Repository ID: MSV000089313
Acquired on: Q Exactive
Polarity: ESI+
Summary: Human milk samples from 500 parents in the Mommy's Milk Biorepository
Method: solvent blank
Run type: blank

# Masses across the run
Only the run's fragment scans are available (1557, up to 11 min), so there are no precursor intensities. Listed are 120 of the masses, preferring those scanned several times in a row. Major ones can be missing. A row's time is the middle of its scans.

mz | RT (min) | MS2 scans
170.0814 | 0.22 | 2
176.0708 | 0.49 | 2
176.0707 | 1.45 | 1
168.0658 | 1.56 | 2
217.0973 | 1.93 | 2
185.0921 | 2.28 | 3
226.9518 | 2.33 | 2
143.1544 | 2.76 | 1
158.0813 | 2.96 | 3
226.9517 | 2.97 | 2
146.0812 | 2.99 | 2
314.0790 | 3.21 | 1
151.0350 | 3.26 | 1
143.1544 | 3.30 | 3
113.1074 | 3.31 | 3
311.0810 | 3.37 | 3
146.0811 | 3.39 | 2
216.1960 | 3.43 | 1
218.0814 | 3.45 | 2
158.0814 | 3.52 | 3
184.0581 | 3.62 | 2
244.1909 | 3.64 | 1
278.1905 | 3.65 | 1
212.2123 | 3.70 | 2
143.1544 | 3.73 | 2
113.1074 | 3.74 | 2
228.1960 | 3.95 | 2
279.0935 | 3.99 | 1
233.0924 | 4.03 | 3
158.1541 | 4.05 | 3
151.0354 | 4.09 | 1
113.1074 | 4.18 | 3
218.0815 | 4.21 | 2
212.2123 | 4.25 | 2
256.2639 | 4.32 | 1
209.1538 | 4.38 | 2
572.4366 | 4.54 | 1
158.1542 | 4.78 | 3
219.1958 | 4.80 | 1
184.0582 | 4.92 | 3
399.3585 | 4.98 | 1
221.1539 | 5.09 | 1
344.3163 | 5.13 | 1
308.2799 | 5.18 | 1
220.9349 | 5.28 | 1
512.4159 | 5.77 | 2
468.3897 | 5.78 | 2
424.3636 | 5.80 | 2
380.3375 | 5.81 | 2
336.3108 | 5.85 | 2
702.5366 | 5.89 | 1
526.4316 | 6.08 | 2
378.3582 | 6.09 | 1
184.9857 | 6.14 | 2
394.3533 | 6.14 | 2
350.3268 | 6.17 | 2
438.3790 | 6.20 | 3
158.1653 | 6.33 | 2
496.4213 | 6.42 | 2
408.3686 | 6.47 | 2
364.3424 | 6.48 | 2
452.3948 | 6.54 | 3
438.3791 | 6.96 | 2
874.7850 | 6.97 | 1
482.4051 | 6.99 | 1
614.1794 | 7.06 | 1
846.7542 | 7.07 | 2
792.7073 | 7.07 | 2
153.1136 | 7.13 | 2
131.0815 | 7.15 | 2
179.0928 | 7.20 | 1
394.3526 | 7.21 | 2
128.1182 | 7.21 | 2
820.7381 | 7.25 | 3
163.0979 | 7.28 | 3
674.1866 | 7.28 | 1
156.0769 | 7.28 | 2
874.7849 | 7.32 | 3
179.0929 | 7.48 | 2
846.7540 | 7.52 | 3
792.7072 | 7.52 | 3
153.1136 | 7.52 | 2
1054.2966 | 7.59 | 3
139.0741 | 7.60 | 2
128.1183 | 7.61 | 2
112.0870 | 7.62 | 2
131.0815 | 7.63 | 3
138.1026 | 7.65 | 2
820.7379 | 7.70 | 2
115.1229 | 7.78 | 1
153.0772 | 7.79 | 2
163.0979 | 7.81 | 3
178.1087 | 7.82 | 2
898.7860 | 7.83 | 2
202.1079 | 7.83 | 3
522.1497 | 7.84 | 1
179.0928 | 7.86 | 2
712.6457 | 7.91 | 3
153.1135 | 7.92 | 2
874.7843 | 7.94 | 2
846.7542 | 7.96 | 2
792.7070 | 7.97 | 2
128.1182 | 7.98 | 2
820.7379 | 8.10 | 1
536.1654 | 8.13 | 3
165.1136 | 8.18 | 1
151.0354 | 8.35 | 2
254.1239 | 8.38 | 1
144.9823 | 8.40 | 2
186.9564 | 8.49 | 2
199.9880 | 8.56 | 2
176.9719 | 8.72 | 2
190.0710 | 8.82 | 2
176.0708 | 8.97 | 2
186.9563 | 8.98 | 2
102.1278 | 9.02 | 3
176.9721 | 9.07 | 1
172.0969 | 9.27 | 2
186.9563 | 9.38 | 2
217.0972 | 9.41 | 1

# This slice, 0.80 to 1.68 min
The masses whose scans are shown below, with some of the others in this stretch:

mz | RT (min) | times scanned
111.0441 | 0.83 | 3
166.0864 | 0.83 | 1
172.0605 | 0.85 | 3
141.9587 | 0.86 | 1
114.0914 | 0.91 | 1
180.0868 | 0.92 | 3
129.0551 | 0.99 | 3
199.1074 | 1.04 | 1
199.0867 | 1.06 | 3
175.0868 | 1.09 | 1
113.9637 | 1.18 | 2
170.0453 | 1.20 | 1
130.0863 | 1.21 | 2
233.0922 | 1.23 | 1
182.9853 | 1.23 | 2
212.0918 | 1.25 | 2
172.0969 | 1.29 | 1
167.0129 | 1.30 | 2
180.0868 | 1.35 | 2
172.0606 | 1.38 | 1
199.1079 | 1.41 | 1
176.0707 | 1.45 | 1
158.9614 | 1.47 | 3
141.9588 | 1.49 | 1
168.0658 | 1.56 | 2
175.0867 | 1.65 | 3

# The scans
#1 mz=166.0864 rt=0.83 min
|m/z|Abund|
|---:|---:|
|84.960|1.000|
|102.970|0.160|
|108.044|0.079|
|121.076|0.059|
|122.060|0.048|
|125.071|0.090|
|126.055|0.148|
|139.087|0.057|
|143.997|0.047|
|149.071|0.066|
The ion is C9H12NO2+. This scan alone may not settle the call. Some main peaks are unassigned, so the spectrum may be mixed.

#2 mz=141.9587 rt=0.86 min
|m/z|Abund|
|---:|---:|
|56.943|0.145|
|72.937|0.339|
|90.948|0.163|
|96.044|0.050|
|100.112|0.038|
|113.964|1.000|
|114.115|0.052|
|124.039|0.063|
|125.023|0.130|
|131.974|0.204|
Reads as inorganic or metal-containing ion.

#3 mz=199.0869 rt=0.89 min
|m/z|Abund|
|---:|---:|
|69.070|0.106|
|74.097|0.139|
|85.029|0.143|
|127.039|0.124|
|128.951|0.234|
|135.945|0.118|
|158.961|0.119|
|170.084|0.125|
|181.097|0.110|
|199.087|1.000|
Fragments with one fitting formula: 69.070 C5H9+. Formula: undetermined. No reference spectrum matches.

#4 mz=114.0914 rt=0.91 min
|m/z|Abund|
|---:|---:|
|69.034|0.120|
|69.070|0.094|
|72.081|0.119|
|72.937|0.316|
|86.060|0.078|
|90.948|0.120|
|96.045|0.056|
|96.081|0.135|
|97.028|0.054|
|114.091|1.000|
Likely formula C6H11NO ([M+H]+, ion C6H12NO+).
Annotated peaks: 69.034 = C4H5O+ (loss of C2H7N); 69.070 = C5H9+ (loss of CH3NO); 72.081 = C4H10N+ (loss of C2H2O); 86.060 = C4H8NO+ (loss of C2H4); 96.081 = C6H10N+ (loss of H2O); 114.091 = precursor
Candidates for C6H11NO [M+H]+, with the chance of each: Caprolactam, OC1=NCCCCC1, p=0.13; 3-iminohexan-2-one, CCCC(=N)C(C)=O, p=0.05; other, p=0.82

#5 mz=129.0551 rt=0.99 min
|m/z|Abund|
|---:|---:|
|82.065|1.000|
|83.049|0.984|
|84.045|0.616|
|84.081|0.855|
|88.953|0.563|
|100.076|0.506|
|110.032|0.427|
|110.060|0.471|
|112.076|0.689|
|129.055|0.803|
Mass differences fit CH2O2 to 83.049. Fragments with one fitting formula: 84.045 C4H6NO+, 83.049 C5H7O+. Commonly read as 84.045 (glutamate or glutamine fragment), though other structures fit. Formula: undetermined. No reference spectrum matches.

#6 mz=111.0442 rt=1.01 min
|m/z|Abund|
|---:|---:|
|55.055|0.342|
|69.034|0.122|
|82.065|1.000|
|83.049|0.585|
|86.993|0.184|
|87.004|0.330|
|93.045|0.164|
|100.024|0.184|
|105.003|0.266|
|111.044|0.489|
Likely formula C6H6O2 ([M+H]+, ion C6H7O2+).

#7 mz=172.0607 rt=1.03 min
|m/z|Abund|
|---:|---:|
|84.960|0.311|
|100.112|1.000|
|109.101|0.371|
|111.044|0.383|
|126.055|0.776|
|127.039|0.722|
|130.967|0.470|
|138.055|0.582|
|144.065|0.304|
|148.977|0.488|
The ion is C7H10NO4+. This scan alone may not settle the call.

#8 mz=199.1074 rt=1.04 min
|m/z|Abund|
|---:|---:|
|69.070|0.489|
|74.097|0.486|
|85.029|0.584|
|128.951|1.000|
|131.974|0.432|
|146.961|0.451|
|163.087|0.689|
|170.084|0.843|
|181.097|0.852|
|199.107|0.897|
Mass differences fit H2O to 181.097, 2 H2O to 163.087. Fragments with one fitting formula: 85.029 C4H5O2+, 74.097 C4H12N+, 69.070 C5H9+. Formula: undetermined. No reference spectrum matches.

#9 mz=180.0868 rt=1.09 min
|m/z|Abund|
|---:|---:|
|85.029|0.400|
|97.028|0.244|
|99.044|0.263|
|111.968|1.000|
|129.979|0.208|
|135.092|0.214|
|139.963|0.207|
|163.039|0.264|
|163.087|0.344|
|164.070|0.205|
Best ion formula, uncertain: C6H14NO5+. Some main peaks are unassigned, so the spectrum may be mixed.

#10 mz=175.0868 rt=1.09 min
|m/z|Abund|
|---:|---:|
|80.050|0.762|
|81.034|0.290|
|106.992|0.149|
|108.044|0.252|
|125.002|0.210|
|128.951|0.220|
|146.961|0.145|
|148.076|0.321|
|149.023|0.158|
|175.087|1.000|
Best ion formula, uncertain: C10H11N2O+.

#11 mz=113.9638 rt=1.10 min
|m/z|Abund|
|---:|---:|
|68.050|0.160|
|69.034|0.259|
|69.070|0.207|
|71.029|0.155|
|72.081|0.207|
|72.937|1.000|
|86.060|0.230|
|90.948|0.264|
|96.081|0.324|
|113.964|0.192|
Likely iron adduct ion: FeC2H4NO+. This scan alone may not settle the call.

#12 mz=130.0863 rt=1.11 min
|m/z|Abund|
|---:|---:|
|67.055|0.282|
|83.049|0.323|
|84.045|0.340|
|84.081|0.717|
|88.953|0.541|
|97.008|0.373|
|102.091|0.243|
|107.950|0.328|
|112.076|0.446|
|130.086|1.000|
Likely formula C6H11NO2 ([M+H]+, ion C6H12NO2+).
Annotated peaks: 67.055 = C5H7+ (loss of CH5NO2); 83.049 = C5H7O+ (loss of CH5NO); 84.045 = C4H6NO+ (loss of C2H6O); 84.081 = C5H10N+ (loss of CH2O2); 102.091 = C5H12NO+ (loss of CO); 112.076 = C6H10NO+ (loss of H2O); 130.086 = precursor

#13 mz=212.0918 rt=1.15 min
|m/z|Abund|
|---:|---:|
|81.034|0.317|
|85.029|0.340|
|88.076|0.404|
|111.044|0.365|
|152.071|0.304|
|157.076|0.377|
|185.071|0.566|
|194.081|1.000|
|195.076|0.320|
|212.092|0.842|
Likely formula C10H13NO4 ([M+H]+, ion C10H14NO4+).
Annotated peaks: 81.034 = C5H5O+; 85.029 = C4H5O2+; 88.076 = C4H10NO+; 111.044 = C6H7O2+; 152.071 = C8H10NO2+ (loss of C2H4O2); 194.081 = C10H12NO3+ (loss of H2O); 212.092 = precursor

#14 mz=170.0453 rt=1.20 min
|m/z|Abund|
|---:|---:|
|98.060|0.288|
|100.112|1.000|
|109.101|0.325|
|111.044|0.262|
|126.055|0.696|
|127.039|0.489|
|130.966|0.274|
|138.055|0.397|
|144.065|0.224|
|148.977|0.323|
Mass differences fit HNCO to 127.039, CO2 to 126.055. Fragments with one fitting formula: 138.055 C7H8NO2+, 127.039 C6H7O3+, 126.055 C6H8NO2+, 111.044 C6H7O2+, 98.060 C5H8NO+. Formula: undetermined. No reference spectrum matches.

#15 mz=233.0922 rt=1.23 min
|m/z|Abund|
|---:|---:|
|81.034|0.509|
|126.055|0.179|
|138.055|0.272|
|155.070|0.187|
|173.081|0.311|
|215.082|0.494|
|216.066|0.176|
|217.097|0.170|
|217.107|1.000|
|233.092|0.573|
The ion is C12H13N2O3+.
Annotated peaks: 81.034 = C5H5O+; 126.055 = C6H8NO2+; 138.055 = C7H8NO2+ (loss of C5H5NO); 155.070 = C8H11O3+ (loss of C4H2N2); 215.082 = C12H11N2O2+ (loss of H2O); 216.066 = C12H10NO3+ (loss of NH3); 233.092 = precursor

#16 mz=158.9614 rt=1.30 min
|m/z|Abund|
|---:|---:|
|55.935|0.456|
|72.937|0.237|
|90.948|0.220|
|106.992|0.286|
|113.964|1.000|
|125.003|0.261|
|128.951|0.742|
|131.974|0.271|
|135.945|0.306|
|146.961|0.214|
Reads as salt cluster ion.

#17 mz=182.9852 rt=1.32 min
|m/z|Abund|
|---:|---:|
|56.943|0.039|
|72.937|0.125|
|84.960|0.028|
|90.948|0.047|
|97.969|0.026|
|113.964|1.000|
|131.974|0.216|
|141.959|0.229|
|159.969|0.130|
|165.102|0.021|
Reads as inorganic or metal-containing ion.

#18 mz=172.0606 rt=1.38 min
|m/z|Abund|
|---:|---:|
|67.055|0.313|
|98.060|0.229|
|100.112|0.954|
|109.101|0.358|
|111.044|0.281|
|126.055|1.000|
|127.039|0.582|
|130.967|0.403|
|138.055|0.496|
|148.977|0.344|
The ion is C7H10NO4+. This scan alone may not settle the call.

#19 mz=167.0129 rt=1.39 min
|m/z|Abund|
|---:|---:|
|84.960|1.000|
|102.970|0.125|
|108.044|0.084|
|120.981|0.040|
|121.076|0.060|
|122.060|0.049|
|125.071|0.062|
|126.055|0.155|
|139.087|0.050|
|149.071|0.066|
Likely calcium adduct ion: CaC5H7N2O2+.

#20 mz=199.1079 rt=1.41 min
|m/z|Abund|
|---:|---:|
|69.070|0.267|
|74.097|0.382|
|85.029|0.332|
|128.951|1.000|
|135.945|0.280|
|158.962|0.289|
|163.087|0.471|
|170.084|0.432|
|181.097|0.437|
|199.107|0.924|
Mass differences fit H2O to 181.097, 2 H2O to 163.087. Fragments with one fitting formula: 85.029 C4H5O2+, 74.097 C4H12N+, 69.070 C5H9+. Formula: undetermined. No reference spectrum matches.

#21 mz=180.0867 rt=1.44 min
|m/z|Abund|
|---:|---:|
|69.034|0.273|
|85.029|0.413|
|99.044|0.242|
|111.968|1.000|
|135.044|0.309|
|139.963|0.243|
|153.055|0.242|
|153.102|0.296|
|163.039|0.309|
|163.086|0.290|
Best ion formula, uncertain: C6H14NO5+. Some main peaks are unassigned, so the spectrum may be mixed.

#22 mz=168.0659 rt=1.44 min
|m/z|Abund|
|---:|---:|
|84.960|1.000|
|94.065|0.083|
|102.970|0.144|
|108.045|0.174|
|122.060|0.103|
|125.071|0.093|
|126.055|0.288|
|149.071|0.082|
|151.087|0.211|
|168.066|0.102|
Best ion formula, uncertain: C8H10NO3+. Some main peaks are unassigned, so the spectrum may be mixed.

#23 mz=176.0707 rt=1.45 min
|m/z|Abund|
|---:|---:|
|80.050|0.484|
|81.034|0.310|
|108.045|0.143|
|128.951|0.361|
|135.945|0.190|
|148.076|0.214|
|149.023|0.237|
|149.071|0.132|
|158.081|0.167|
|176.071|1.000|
Best ion formula, uncertain: C10H10NO2+. The call may need more than this one scan.

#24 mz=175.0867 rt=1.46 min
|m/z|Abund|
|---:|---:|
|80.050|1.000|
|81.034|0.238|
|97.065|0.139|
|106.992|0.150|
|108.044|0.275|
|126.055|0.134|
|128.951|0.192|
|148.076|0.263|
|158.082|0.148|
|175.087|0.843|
Best ion formula, uncertain: C10H11N2O+.
Annotated peaks: 80.050 = C5H6N+ (loss of C5H5NO); 81.034 = C5H5O+ (loss of C5H6N2); 97.065 = C6H9O+ (loss of C4H2N2); 108.044 = C6H6NO+ (loss of C4H5N); 148.076 = C9H10NO+ (loss of HCN); 175.087 = precursor

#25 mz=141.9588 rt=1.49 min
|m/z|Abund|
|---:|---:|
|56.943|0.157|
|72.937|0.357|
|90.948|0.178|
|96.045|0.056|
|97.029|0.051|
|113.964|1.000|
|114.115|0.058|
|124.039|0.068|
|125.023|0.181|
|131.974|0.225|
Reads as inorganic or metal-containing ion.

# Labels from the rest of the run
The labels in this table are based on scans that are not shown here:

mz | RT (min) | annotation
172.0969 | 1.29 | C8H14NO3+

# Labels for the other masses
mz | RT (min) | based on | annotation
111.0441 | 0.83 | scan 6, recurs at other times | probably C6H6O2 [M+H]+ (perhaps background, or a peak's tail)
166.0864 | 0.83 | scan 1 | probably C9H12NO2+ (the spectrum may be mixed)
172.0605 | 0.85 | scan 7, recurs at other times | probably C7H10NO4+ (perhaps background, or a peak's tail)
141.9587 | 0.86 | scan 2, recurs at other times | probably an inorganic or metal-containing ion (perhaps background, or a peak's tail)
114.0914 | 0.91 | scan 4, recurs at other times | probably C6H11NO [M+H]+ (perhaps background, or a peak's tail)
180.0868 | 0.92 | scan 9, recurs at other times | tentatively C6H14NO5+ (the spectrum may be mixed) (perhaps background, or a peak's tail)
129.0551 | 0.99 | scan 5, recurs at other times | unknown (perhaps background, or a peak's tail)
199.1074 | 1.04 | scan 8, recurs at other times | unknown (perhaps background, or a peak's tail)
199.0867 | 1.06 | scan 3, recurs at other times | unknown (perhaps background, or a peak's tail)
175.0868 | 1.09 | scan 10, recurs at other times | tentatively C10H11N2O+ (perhaps background, or a peak's tail)
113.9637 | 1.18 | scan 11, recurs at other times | probably an iron adduct ion (perhaps background, or a peak's tail)
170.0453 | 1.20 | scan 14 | unknown
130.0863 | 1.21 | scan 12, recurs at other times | probably C6H11NO2 [M+H]+ (perhaps background, or a peak's tail)
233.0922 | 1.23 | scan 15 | C12H13N2O3+
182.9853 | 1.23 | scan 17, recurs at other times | probably an inorganic or metal-containing ion (perhaps background, or a peak's tail)
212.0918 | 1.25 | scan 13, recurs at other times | probably C10H13NO4 [M+H]+ (perhaps background, or a peak's tail)
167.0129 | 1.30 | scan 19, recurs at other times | probably a calcium adduct ion (perhaps background, or a peak's tail)
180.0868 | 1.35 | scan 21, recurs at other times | tentatively C6H14NO5+ (the spectrum may be mixed) (perhaps background, or a peak's tail)
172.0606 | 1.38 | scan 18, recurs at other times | probably C7H10NO4+ (perhaps background, or a peak's tail)
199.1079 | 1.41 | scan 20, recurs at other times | unknown (perhaps background, or a peak's tail)
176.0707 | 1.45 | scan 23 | tentatively C10H10NO2+
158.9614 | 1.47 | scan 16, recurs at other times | probably a salt cluster ion (perhaps background, or a peak's tail)
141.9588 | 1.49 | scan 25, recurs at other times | probably an inorganic or metal-containing ion (perhaps background, or a peak's tail)
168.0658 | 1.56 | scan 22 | tentatively C8H10NO3+ (the spectrum may be mixed)
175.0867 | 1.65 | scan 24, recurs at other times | tentatively C10H11N2O+ (perhaps background, or a peak's tail)